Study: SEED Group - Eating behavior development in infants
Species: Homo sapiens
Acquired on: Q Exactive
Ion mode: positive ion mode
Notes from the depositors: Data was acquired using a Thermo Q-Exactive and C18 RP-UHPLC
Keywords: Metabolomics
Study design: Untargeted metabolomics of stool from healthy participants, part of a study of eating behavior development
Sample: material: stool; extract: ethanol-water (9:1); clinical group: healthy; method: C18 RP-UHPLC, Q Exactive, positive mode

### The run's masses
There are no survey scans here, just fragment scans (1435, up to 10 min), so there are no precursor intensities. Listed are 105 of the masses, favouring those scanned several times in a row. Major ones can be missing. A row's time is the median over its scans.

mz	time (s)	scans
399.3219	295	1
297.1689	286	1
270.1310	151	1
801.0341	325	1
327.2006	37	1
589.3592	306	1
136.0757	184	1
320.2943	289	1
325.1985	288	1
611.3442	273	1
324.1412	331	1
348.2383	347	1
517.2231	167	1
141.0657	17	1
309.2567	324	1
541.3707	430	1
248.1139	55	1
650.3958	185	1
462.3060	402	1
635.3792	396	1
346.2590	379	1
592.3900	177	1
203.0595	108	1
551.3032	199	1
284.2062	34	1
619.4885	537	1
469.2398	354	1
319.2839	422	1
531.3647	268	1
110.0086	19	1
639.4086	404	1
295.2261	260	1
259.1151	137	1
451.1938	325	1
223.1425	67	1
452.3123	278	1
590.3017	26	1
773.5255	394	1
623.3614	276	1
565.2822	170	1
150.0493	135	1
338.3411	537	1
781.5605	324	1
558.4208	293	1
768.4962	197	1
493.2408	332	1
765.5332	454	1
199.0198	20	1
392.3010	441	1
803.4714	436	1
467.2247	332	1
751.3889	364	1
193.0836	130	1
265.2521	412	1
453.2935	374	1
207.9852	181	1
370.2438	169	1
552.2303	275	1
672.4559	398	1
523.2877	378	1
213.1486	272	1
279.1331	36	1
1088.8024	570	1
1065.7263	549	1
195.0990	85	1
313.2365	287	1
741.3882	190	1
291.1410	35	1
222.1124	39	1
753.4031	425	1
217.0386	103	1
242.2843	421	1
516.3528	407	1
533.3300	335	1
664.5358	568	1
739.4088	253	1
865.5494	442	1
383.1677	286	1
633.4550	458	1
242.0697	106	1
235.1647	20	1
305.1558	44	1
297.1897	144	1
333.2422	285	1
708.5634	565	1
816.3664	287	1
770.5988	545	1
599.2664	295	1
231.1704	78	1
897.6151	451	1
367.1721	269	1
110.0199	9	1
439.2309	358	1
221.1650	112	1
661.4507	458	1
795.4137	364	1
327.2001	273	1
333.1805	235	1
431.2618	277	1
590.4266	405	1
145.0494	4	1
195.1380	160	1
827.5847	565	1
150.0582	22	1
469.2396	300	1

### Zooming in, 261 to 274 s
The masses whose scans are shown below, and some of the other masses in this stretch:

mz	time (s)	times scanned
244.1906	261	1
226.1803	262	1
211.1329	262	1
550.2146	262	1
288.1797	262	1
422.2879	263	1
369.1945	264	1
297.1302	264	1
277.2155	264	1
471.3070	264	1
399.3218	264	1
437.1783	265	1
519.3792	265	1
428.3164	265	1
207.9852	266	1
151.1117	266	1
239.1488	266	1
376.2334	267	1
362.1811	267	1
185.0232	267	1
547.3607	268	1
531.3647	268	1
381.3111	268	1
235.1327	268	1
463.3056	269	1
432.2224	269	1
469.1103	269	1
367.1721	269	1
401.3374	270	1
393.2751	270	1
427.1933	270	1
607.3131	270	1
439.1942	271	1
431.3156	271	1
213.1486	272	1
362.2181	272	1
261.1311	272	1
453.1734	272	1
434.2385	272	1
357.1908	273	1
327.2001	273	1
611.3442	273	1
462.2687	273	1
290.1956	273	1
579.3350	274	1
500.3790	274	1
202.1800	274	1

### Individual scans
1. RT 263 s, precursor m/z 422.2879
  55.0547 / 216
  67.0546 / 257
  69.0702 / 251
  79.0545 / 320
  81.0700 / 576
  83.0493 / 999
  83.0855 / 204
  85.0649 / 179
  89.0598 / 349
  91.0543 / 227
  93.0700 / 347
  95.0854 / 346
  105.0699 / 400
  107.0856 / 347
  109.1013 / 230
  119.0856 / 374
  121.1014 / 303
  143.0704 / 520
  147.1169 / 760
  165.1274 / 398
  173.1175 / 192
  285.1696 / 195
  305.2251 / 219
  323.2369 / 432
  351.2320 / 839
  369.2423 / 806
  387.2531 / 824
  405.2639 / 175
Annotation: [M+NH4]+ of C24H36O5; a weak lead is 3a-7,12-diketo-cholanic-acid, CC(CCC(=O)O)C1CCC2C3C(=O)CC4CC(O)CCC4(C)C3CC(=O)C12C or something close to it. Confidence 0.55.
Structure candidates for C24H36O5 [M+NH4]+, most likely first:
  3a-7,12-diketo-cholanic-acid, CC(CCC(=O)O)C1CCC2C3C(=O)CC4CC(O)CCC4(C)C3CC(=O)C12C 0.18
  3alpha,11-Dihydroxy-12-oxo-5beta-chol-9(11)-en-24-oic Acid, CC(CCC(=O)O)C1CCC2C3CCC4CC(O)CCC4(C)C3=C(O)C(=O)C12C 0.04
  not listed 0.78
Assigned peaks:
  55.0547 C4H7+
  67.0546 C5H7+
  69.0702 C5H9+
  79.0545 C6H7+
  81.0700 C6H9+
  83.0493 C5H7O+
  83.0855 C6H11+
  85.0649 C5H9O+
  91.0543 C7H7+
  93.0700 C7H9+
  95.0854 C7H11+
  105.0699 C8H9+
  107.0856 C8H11+
  109.1013 C8H13+
  119.0856 C9H11+
  121.1014 C9H13+
  143.0704 C7H11O3+
  147.1169 C11H15+
  165.1274 C11H17O+
  173.1175 C9H17O3+
  285.1696 C15H25O5+
  305.2251 C23H29+
  323.2369 C23H31O+
  351.2320 C24H31O2+
  369.2423 C24H33O3+
  387.2531 C24H35O4+
  405.2639 C24H37O5+

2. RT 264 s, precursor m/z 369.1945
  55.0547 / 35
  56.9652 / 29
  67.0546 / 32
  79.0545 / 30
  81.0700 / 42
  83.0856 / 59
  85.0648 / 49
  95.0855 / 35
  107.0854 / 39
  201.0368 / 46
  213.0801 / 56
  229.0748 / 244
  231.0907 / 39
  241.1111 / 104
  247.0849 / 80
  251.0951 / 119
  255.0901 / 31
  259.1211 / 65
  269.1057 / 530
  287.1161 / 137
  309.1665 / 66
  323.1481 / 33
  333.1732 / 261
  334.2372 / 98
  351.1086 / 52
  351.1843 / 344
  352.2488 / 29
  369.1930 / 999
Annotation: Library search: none. Ranked ion formulas (unconfirmed): C17H29N4O3S+, score 0.17; C16H35O5P2+, score 0.14. Precursor loses H2O to 351.1843, 2 H2O to 333.1732. Fragments with one fitting formula: 107.0854 C8H11+, 95.0855 C7H11+, 85.0648 C5H9O+, 83.0856 C6H11+, 81.0700 C6H9+, 79.0545 C6H7+, 67.0546 C5H7+, 55.0547 C4H7+.

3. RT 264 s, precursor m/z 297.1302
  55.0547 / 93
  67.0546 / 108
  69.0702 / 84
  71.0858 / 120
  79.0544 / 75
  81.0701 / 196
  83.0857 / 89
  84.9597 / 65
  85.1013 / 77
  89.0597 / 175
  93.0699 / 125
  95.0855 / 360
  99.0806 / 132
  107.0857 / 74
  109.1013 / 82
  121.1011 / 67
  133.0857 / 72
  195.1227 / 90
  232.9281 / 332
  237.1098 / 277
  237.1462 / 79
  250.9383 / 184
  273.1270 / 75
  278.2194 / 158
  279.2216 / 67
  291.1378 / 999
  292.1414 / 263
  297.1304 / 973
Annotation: Ion C13H22NaO6+, likely [M+Na]+ of C13H22O6; structure open.

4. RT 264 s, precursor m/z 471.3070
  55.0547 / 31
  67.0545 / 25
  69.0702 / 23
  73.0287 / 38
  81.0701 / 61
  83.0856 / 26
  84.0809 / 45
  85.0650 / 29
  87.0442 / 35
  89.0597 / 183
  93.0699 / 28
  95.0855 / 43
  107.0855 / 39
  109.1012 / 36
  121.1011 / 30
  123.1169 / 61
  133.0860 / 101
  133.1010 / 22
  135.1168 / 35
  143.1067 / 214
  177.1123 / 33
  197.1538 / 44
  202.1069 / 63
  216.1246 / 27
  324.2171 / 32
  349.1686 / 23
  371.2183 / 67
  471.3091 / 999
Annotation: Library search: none. Ranked ion formulas (unconfirmed): C24H43N2O7+, score 0.27. Fragments with one fitting formula: 143.1067 C8H15O2+, 135.1168 C10H15+, 123.1169 C9H15+, 121.1011 C9H13+, 109.1012 C8H13+, 107.0855 C8H11+, 95.0855 C7H11+, 93.0699 C7H9+, 89.0597 C4H9O2+, 87.0442 C4H7O2+, 85.0650 C5H9O+, 84.0809 C5H10N+, 83.0856 C6H11+, 81.0701 C6H9+, 73.0287 C3H5O2+, 69.0702 C5H9+, 67.0545 C5H7+, 55.0547 C4H7+. Possible markers: 89.0597 (polyethylene glycol unit), 84.0809 (lysine or pipecolate immonium).

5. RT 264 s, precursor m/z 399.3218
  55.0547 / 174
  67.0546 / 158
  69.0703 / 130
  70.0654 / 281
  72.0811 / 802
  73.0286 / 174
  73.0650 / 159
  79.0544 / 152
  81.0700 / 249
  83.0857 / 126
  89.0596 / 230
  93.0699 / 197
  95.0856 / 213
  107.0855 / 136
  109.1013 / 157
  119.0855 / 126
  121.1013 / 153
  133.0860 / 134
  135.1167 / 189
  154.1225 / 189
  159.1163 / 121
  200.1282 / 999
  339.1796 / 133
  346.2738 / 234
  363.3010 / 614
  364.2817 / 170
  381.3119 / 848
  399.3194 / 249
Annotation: Ion C22H43N2O4+, likely [M+H]+ of C22H42N2O4; structure open. Confidence 0.88.
Assigned peaks:
  55.0547 C4H7+
  67.0546 C5H7+
  69.0703 C5H9+
  70.0654 C4H8N+
  72.0811 C4H10N+
  73.0286 C3H5O2+
  73.0650 C4H9O+
  79.0544 C6H7+
  81.0700 C6H9+
  83.0857 C6H11+
  93.0699 C7H9+
  95.0856 C7H11+
  107.0855 C8H11+
  109.1013 C8H13+
  119.0855 C9H11+
  121.1013 C9H13+
  135.1167 C10H15+
  154.1225 C9H16NO+
  159.1163 C12H15+
  200.1282 C10H18NO3+
  346.2738 C22H36NO2+
  363.3010 C22H39N2O2+
  381.3119 C22H41N2O3+
  399.3194 precursor

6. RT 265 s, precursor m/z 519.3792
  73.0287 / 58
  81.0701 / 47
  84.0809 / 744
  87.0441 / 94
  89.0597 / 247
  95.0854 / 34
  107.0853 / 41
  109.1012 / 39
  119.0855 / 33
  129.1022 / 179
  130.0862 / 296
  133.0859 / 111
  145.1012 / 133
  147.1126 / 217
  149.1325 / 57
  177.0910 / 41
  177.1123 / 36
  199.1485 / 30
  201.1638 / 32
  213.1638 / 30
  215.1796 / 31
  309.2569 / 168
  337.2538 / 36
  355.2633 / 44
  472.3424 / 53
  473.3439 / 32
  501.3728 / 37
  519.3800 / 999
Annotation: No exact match. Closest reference: Lys-HDCA, CC(CCC(=O)NC(CCCCN)C(=O)O)C1CCC2C3CC(O)C4CC(O)CCC4(C)C3CCC12C ([M+H-H2O]+ 503.3843), shifted by +15.9949 (+O). (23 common, 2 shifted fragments) Ion formula C30H51N2O5+. Treat the relationship as a lead only.
Assigned peaks:
  81.0701 C6H9+
  84.0809 C5H10N+
  95.0854 C7H11+
  107.0853 C8H11+
  109.1012 C8H13+
  119.0855 C9H11+
  129.1022 C6H13N2O+
  130.0862 C6H12NO2+
  145.1012 C11H13+
  147.1126 C6H15N2O2+
  149.1325 C11H17+
  199.1485 C15H19+
  201.1638 C15H21+
  213.1638 C16H21+
  215.1796 C16H23+
  355.2633 C24H35O2+
  519.3800 precursor

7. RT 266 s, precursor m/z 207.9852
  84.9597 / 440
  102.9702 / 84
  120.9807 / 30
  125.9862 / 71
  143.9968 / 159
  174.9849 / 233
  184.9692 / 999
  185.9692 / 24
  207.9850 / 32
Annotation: Likely inorganic or metal-containing ion. Confidence 0.80.

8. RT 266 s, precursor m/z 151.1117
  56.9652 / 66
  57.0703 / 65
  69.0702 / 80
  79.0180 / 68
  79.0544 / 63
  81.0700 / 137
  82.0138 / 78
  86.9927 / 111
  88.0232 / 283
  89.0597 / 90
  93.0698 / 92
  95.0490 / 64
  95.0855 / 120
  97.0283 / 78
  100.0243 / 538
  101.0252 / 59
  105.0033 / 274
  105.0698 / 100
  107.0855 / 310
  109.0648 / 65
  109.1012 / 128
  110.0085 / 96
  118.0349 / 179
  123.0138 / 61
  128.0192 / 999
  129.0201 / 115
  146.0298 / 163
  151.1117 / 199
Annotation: Composition C10H15O+; not identified further. Much of the strong signal is not assigned to this ion.

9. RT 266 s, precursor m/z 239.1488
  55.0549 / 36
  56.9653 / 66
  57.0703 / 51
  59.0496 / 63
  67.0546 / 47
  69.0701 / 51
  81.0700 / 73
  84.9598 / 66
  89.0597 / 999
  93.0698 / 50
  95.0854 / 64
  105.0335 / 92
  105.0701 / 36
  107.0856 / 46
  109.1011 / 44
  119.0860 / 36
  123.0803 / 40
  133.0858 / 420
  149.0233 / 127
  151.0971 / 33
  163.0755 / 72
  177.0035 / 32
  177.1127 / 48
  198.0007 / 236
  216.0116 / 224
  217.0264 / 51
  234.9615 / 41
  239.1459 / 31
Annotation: [M+H]+ of C10H22O6; best candidate, uncertain: pentaethylene glycol, OCCOCCOCCOCCOCCO. Confidence 0.66.
Structure candidates for C10H22O6 [M+H]+, most likely first:
  pentaethylene glycol, OCCOCCOCCOCCOCCO 0.66
  not listed 0.34
Assigned peaks:
  57.0703 C4H9+
  59.0496 C3H7O+
  67.0546 C5H7+
  69.0701 C5H9+
  81.0700 C6H9+
  89.0597 C4H9O2+
  93.0698 C7H9+
  95.0854 C7H11+
  105.0335 C7H5O+
  107.0856 C8H11+
  109.1011 C8H13+
  123.0803 C8H11O+
  177.1127 C8H17O4+

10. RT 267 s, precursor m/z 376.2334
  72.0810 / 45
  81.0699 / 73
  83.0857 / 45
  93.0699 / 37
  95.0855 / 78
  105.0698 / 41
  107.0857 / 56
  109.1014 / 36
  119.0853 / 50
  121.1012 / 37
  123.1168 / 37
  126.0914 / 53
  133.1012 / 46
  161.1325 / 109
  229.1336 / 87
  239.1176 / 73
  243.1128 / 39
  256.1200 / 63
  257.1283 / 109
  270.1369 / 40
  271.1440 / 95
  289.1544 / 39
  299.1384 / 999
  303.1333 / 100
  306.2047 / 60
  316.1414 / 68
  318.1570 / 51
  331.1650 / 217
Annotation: Composition C18H34NO7+; not identified further. This scan alone may not settle the call. Much of the strong signal is not assigned to this ion.

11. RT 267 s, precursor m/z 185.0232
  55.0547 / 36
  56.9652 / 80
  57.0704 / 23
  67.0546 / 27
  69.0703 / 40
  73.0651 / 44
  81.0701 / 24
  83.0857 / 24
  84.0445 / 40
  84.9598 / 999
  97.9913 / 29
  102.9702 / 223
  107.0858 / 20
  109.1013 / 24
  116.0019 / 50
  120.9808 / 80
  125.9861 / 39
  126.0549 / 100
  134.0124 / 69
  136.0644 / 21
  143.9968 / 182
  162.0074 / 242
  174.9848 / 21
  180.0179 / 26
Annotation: Reads as calcium adduct ion (CaC5H9N2O3+). Confidence 0.93.

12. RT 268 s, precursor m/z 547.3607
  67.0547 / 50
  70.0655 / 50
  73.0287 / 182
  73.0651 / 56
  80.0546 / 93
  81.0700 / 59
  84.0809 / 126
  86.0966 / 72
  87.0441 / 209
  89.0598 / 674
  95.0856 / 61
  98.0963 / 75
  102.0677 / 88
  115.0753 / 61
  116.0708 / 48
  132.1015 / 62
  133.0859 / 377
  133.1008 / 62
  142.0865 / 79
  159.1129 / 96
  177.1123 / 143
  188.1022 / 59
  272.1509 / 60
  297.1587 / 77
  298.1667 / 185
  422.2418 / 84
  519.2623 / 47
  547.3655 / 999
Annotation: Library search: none. No formula scored well. Fragments with one fitting formula: 159.1129 C7H15N2O2+, 142.0865 C7H12NO2+, 116.0708 C5H10NO2+, 98.0963 C6H12N+, 95.0856 C7H11+, 89.0598 C4H9O2+, 87.0441 C4H7O2+, 86.0966 C5H12N+, 84.0809 C5H10N+, 81.0700 C6H9+, 73.0651 C4H9O+, 73.0287 C3H5O2+, 70.0655 C4H8N+, 67.0547 C5H7+. Possible markers: 89.0598 (polyethylene glycol unit), 84.0809 (lysine or pipecolate immonium).

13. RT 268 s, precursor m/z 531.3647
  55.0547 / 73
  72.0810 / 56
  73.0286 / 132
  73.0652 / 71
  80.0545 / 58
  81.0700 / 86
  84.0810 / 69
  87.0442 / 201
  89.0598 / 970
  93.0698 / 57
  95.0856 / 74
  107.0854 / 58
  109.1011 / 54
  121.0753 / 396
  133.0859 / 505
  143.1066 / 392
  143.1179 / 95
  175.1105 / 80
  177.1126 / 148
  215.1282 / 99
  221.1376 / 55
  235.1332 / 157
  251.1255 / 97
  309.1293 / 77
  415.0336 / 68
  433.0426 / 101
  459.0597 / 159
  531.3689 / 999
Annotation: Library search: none. Ranked ion formulas (unconfirmed): C27H51N2O8+, score 0.17. Fragments with one fitting formula: 121.0753 C7H9N2+, 109.1011 C8H13+, 107.0854 C8H11+, 95.0856 C7H11+, 93.0698 C7H9+, 89.0598 C4H9O2+, 87.0442 C4H7O2+, 84.0810 C5H10N+, 81.0700 C6H9+, 73.0652 C4H9O+, 73.0286 C3H5O2+, 72.0810 C4H10N+, 55.0547 C4H7+. Possible markers: 89.0598 (polyethylene glycol unit).

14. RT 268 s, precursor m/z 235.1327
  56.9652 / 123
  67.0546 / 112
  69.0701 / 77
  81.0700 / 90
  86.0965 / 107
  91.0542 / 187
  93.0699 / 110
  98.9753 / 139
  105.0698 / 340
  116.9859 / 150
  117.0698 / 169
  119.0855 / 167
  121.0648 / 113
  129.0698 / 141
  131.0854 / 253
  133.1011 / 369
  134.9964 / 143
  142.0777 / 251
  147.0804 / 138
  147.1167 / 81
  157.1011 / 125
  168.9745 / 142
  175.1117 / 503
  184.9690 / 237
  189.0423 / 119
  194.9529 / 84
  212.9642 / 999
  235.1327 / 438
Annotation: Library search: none. No formula scored well. Precursor loses C2H4O2 to 175.1117. Fragments with one fitting formula: 157.1011 C12H13+, 147.1167 C11H15+, 131.0854 C10H11+, 129.0698 C10H9+, 119.0855 C9H11+, 117.0698 C9H9+, 105.0698 C8H9+, 93.0699 C7H9+, 91.0542 C7H7+, 86.0965 C5H12N+, 81.0700 C6H9+, 69.0701 C5H9+, 67.0546 C5H7+. Possible markers: 91.0542 (benzyl or tropylium).

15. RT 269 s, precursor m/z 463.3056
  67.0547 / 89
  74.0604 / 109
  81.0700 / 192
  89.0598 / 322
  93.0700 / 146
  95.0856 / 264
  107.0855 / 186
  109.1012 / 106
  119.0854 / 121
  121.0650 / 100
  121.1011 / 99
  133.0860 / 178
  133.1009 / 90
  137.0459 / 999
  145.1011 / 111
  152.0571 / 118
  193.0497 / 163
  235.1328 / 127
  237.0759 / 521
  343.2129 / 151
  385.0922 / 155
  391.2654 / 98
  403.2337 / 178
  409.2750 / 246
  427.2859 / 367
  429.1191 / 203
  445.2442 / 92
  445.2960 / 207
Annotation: Ion formula probably C27H43O6+. Confidence 0.78.
Assigned peaks:
  67.0547 C5H7+
  81.0700 C6H9+
  93.0700 C7H9+
  95.0856 C7H11+
  107.0855 C8H11+
  109.1012 C8H13+
  119.0854 C9H11+
  121.0650 C8H9O+
  121.1011 C9H13+
  145.1011 C11H13+
  193.0497 C10H9O4+
  235.1328 C14H19O3+
  237.0759 C12H13O5+
  343.2129 C18H31O6+
  409.2750 C27H37O3+
  427.2859 C27H39O4+
  445.2960 C27H41O5+

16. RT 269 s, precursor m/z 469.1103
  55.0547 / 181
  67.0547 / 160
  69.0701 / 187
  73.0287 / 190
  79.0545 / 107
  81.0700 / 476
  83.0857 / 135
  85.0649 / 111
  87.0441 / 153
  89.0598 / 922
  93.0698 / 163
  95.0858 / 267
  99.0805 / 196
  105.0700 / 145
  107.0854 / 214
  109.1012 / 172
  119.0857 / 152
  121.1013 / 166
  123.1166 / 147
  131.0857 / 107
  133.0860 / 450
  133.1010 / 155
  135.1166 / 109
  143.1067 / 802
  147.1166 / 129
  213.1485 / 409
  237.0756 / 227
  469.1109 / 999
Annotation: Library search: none. No formula scored well. Fragments with one fitting formula: 147.1166 C11H15+, 143.1067 C8H15O2+, 135.1166 C10H15+, 131.0857 C10H11+, 123.1166 C9H15+, 121.1013 C9H13+, 119.0857 C9H11+, 109.1012 C8H13+, 107.0854 C8H11+, 105.0700 C8H9+, 99.0805 C6H11O+, 95.0858 C7H11+, 93.0698 C7H9+, 89.0598 C4H9O2+, 87.0441 C4H7O2+, 85.0649 C5H9O+, 83.0857 C6H11+, 81.0700 C6H9+, 79.0545 C6H7+, 73.0287 C3H5O2+, 69.0701 C5H9+, 67.0547 C5H7+, 55.0547 C4H7+. Possible markers: 89.0598 (polyethylene glycol unit).

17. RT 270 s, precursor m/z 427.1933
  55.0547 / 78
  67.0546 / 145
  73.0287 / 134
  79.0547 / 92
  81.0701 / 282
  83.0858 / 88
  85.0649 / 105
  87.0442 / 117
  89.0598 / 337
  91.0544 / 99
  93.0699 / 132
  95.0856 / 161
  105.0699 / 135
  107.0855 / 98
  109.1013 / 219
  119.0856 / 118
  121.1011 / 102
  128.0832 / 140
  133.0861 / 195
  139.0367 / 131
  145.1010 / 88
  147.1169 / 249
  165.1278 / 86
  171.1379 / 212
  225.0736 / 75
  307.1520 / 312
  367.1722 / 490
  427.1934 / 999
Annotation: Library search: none. No formula scored well. Precursor loses C2H4O2 to 367.1722. Fragments with one fitting formula: 165.1278 C11H17O+, 147.1169 C11H15+, 145.1010 C11H13+, 121.1011 C9H13+, 119.0856 C9H11+, 109.1013 C8H13+, 107.0855 C8H11+, 105.0699 C8H9+, 95.0856 C7H11+, 93.0699 C7H9+, 91.0544 C7H7+, 89.0598 C4H9O2+, 87.0442 C4H7O2+, 85.0649 C5H9O+, 83.0858 C6H11+, 81.0701 C6H9+, 79.0547 C6H7+, 73.0287 C3H5O2+, 67.0546 C5H7+, 55.0547 C4H7+. Possible markers: 91.0544 (benzyl or tropylium), 89.0598 (polyethylene glycol unit).

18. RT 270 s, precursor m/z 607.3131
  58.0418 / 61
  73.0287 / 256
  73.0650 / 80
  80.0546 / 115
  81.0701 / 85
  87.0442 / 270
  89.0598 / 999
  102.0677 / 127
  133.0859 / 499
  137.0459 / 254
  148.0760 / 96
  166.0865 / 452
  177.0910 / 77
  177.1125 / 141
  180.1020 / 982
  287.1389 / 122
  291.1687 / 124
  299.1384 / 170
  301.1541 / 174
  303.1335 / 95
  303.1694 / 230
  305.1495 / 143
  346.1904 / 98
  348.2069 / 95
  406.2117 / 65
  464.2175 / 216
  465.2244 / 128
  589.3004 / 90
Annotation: Ion C33H43N4O7+, likely [M+H]+ of C33H42N4O7; structure open. Confidence 0.88. Likely class: Tetrapyrroles and derivatives. This scan alone may not settle the call.
Assigned peaks:
  73.0287 C3H5O2+
  73.0650 C4H9O+
  81.0701 C6H9+
  87.0442 C4H7O2+
  137.0459 C5H5N4O+
  148.0760 C9H10NO+
  166.0865 C9H12NO2+
  177.0910 C11H13O2+
  180.1020 C10H14NO2+
  287.1389 C16H19N2O3+
  299.1384 C17H19N2O3+
  301.1541 C17H21N2O3+
  303.1335 C16H19N2O4+
  303.1694 C17H23N2O3+
  305.1495 C16H21N2O4+
  346.1904 C22H24N3O+
  348.2069 C22H26N3O+
  406.2117 C24H28N3O3+
  464.2175 C26H30N3O5+
  465.2244 C26H31N3O5+•
  589.3004 C33H41N4O6+

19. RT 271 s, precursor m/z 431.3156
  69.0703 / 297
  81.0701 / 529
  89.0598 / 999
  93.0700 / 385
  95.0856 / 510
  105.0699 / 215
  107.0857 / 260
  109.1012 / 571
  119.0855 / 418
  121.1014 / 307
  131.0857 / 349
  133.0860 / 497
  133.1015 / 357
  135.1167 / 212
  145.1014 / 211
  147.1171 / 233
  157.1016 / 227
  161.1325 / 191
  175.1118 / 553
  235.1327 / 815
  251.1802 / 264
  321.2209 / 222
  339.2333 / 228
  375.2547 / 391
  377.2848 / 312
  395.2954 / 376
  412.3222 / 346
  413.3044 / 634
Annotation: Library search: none. No formula scored well. Precursor loses H2O to 413.3044, 2 H2O to 395.2954, 3 H2O to 377.2848, C4H8 to 375.2547. Fragments with one fitting formula: 161.1325 C12H17+, 157.1016 C12H13+, 147.1171 C11H15+, 145.1014 C11H13+, 135.1167 C10H15+, 131.0857 C10H11+, 121.1014 C9H13+, 119.0855 C9H11+, 109.1012 C8H13+, 107.0857 C8H11+, 105.0699 C8H9+, 95.0856 C7H11+, 93.0700 C7H9+, 89.0598 C4H9O2+, 81.0701 C6H9+, 69.0703 C5H9+. Possible markers: 89.0598 (polyethylene glycol unit).

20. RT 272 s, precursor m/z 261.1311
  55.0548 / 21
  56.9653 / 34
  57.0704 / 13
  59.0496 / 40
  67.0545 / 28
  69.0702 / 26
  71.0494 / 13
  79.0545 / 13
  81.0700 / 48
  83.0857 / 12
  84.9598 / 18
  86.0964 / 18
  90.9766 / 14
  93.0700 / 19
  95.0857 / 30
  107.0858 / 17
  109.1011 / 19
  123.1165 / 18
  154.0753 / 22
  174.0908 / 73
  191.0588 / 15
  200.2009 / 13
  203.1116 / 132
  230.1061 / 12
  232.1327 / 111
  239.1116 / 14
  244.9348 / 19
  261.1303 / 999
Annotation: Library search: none. No formula scored well. Fragments with one fitting formula: 123.1165 C9H15+, 109.1011 C8H13+, 107.0858 C8H11+, 95.0857 C7H11+, 93.0700 C7H9+, 86.0964 C5H12N+, 83.0857 C6H11+, 81.0700 C6H9+, 79.0545 C6H7+, 71.0494 C4H7O+, 69.0702 C5H9+, 67.0545 C5H7+, 59.0496 C3H7O+, 57.0704 C4H9+, 55.0548 C4H7+.

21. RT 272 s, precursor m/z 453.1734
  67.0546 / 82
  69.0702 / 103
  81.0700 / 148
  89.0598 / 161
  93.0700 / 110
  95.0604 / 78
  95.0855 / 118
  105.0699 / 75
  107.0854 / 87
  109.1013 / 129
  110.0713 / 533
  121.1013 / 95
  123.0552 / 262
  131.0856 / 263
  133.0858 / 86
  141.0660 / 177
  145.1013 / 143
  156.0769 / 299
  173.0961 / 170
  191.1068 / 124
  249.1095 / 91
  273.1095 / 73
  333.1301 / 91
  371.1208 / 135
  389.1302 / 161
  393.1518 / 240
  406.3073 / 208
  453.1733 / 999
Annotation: Ion C20H30NaO10+, likely [M+Na]+ of C20H30O10; structure open. Confidence 0.76.
Structure candidates for C20H30O10 [M+Na]+, most likely first:
  CC(=O)OC(C)CC(CC(CC1CC(OC(C)=O)CC(=O)O1)OC(C)=O)OC(C)=O 0.25
  CC(=O)OC1C2CC(C)(O)C(C)(O)CC2C(OC(C)=O)C(OC(C)=O)C1OC(C)=O 0.05
  not listed 0.70
Assigned peaks:
  67.0546 C5H7+
  69.0702 C5H9+
  81.0700 C6H9+
  89.0598 C4H9O2+
  93.0700 C7H9+
  95.0855 C7H11+
  105.0699 C8H9+
  107.0854 C8H11+
  109.1013 C8H13+
  121.1013 C9H13+
  131.0856 C10H11+
  145.1013 C11H13+
  173.0961 C12H13O+
  191.1068 C12H15O2+
  249.1095 C12H18NaO4+
  273.1095 C14H18NaO4+
  333.1301 C16H22NaO6+
  393.1518 C18H26NaO8+
  453.1733 precursor

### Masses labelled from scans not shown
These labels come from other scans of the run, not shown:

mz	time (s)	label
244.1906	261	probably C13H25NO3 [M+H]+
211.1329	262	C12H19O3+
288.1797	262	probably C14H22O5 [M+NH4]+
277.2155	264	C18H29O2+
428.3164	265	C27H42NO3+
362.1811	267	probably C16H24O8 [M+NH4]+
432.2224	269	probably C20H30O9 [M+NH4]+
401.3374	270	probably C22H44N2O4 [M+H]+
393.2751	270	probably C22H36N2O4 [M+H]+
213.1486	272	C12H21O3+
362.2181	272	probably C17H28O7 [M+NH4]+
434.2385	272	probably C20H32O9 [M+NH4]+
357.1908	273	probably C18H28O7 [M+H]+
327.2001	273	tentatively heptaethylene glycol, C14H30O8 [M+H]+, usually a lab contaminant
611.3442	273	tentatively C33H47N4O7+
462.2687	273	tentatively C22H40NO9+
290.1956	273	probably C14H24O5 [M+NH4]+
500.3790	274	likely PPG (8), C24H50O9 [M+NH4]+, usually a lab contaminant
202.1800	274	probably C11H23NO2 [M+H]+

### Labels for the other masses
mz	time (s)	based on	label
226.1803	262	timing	probably [M+H-H2O]+ of the molecule that gives 244.1906 (C13H25NO3)
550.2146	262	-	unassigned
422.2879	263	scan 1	tentatively 3a-7,12-diketo-cholanic-acid or an isomer, C24H36O5 [M+NH4]+
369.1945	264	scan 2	unassigned
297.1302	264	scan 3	probably C13H22O6 [M+Na]+
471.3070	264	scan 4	unassigned
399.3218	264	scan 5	probably C22H42N2O4 [M+H]+
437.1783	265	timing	probably [M+Na]+ of the molecule that gives 432.2224 (C20H30O9)
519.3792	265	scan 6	C30H51N2O5+
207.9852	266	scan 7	probably an inorganic or metal-containing ion
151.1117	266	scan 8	probably C10H15O+ (the spectrum may be mixed)
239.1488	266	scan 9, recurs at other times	tentatively pentaethylene glycol, C10H22O6 [M+H]+, usually a lab contaminant (perhaps background, or a peak's tail)
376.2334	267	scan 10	probably C18H34NO7+ (the spectrum may be mixed)
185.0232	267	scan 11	probably a calcium adduct ion
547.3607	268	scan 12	unassigned
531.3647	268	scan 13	unassigned
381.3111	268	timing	probably [M+H-H2O]+ of the molecule that gives 399.3218 (C22H42N2O4)
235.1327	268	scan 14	unassigned
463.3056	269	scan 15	tentatively C27H43O6+
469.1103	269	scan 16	unassigned
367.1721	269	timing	probably [M+Na]+ of the molecule that gives 362.2181 (C17H28O7)
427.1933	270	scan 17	unassigned
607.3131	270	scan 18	probably C33H42N4O7 [M+H]+
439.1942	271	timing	probably [M+Na]+ of the molecule that gives 434.2385 (C20H32O9)
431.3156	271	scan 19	unassigned
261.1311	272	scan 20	unassigned
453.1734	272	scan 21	probably C20H30O10 [M+Na]+
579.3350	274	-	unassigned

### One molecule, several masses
- At 261 s, 2 masses probably come from one molecule, C13H25NO3: 244.1906 [M+H]+ and 226.1803 [M+H-H2O]+.
- At 264 s, 2 masses probably come from one molecule, C22H42N2O4: 399.3218 [M+H]+ and 381.3111 [M+H-H2O]+.
- At 269 s, 2 masses probably come from one molecule, C20H30O9: 432.2224 [M+NH4]+ and 437.1783 [M+Na]+.
- At 272 s, 2 masses probably come from one molecule, C17H28O7: 362.2181 [M+NH4]+ and 367.1721 [M+Na]+.
- At 272 s, 2 masses probably come from one molecule, C20H32O9: 434.2385 [M+NH4]+ and 439.1942 [M+Na]+.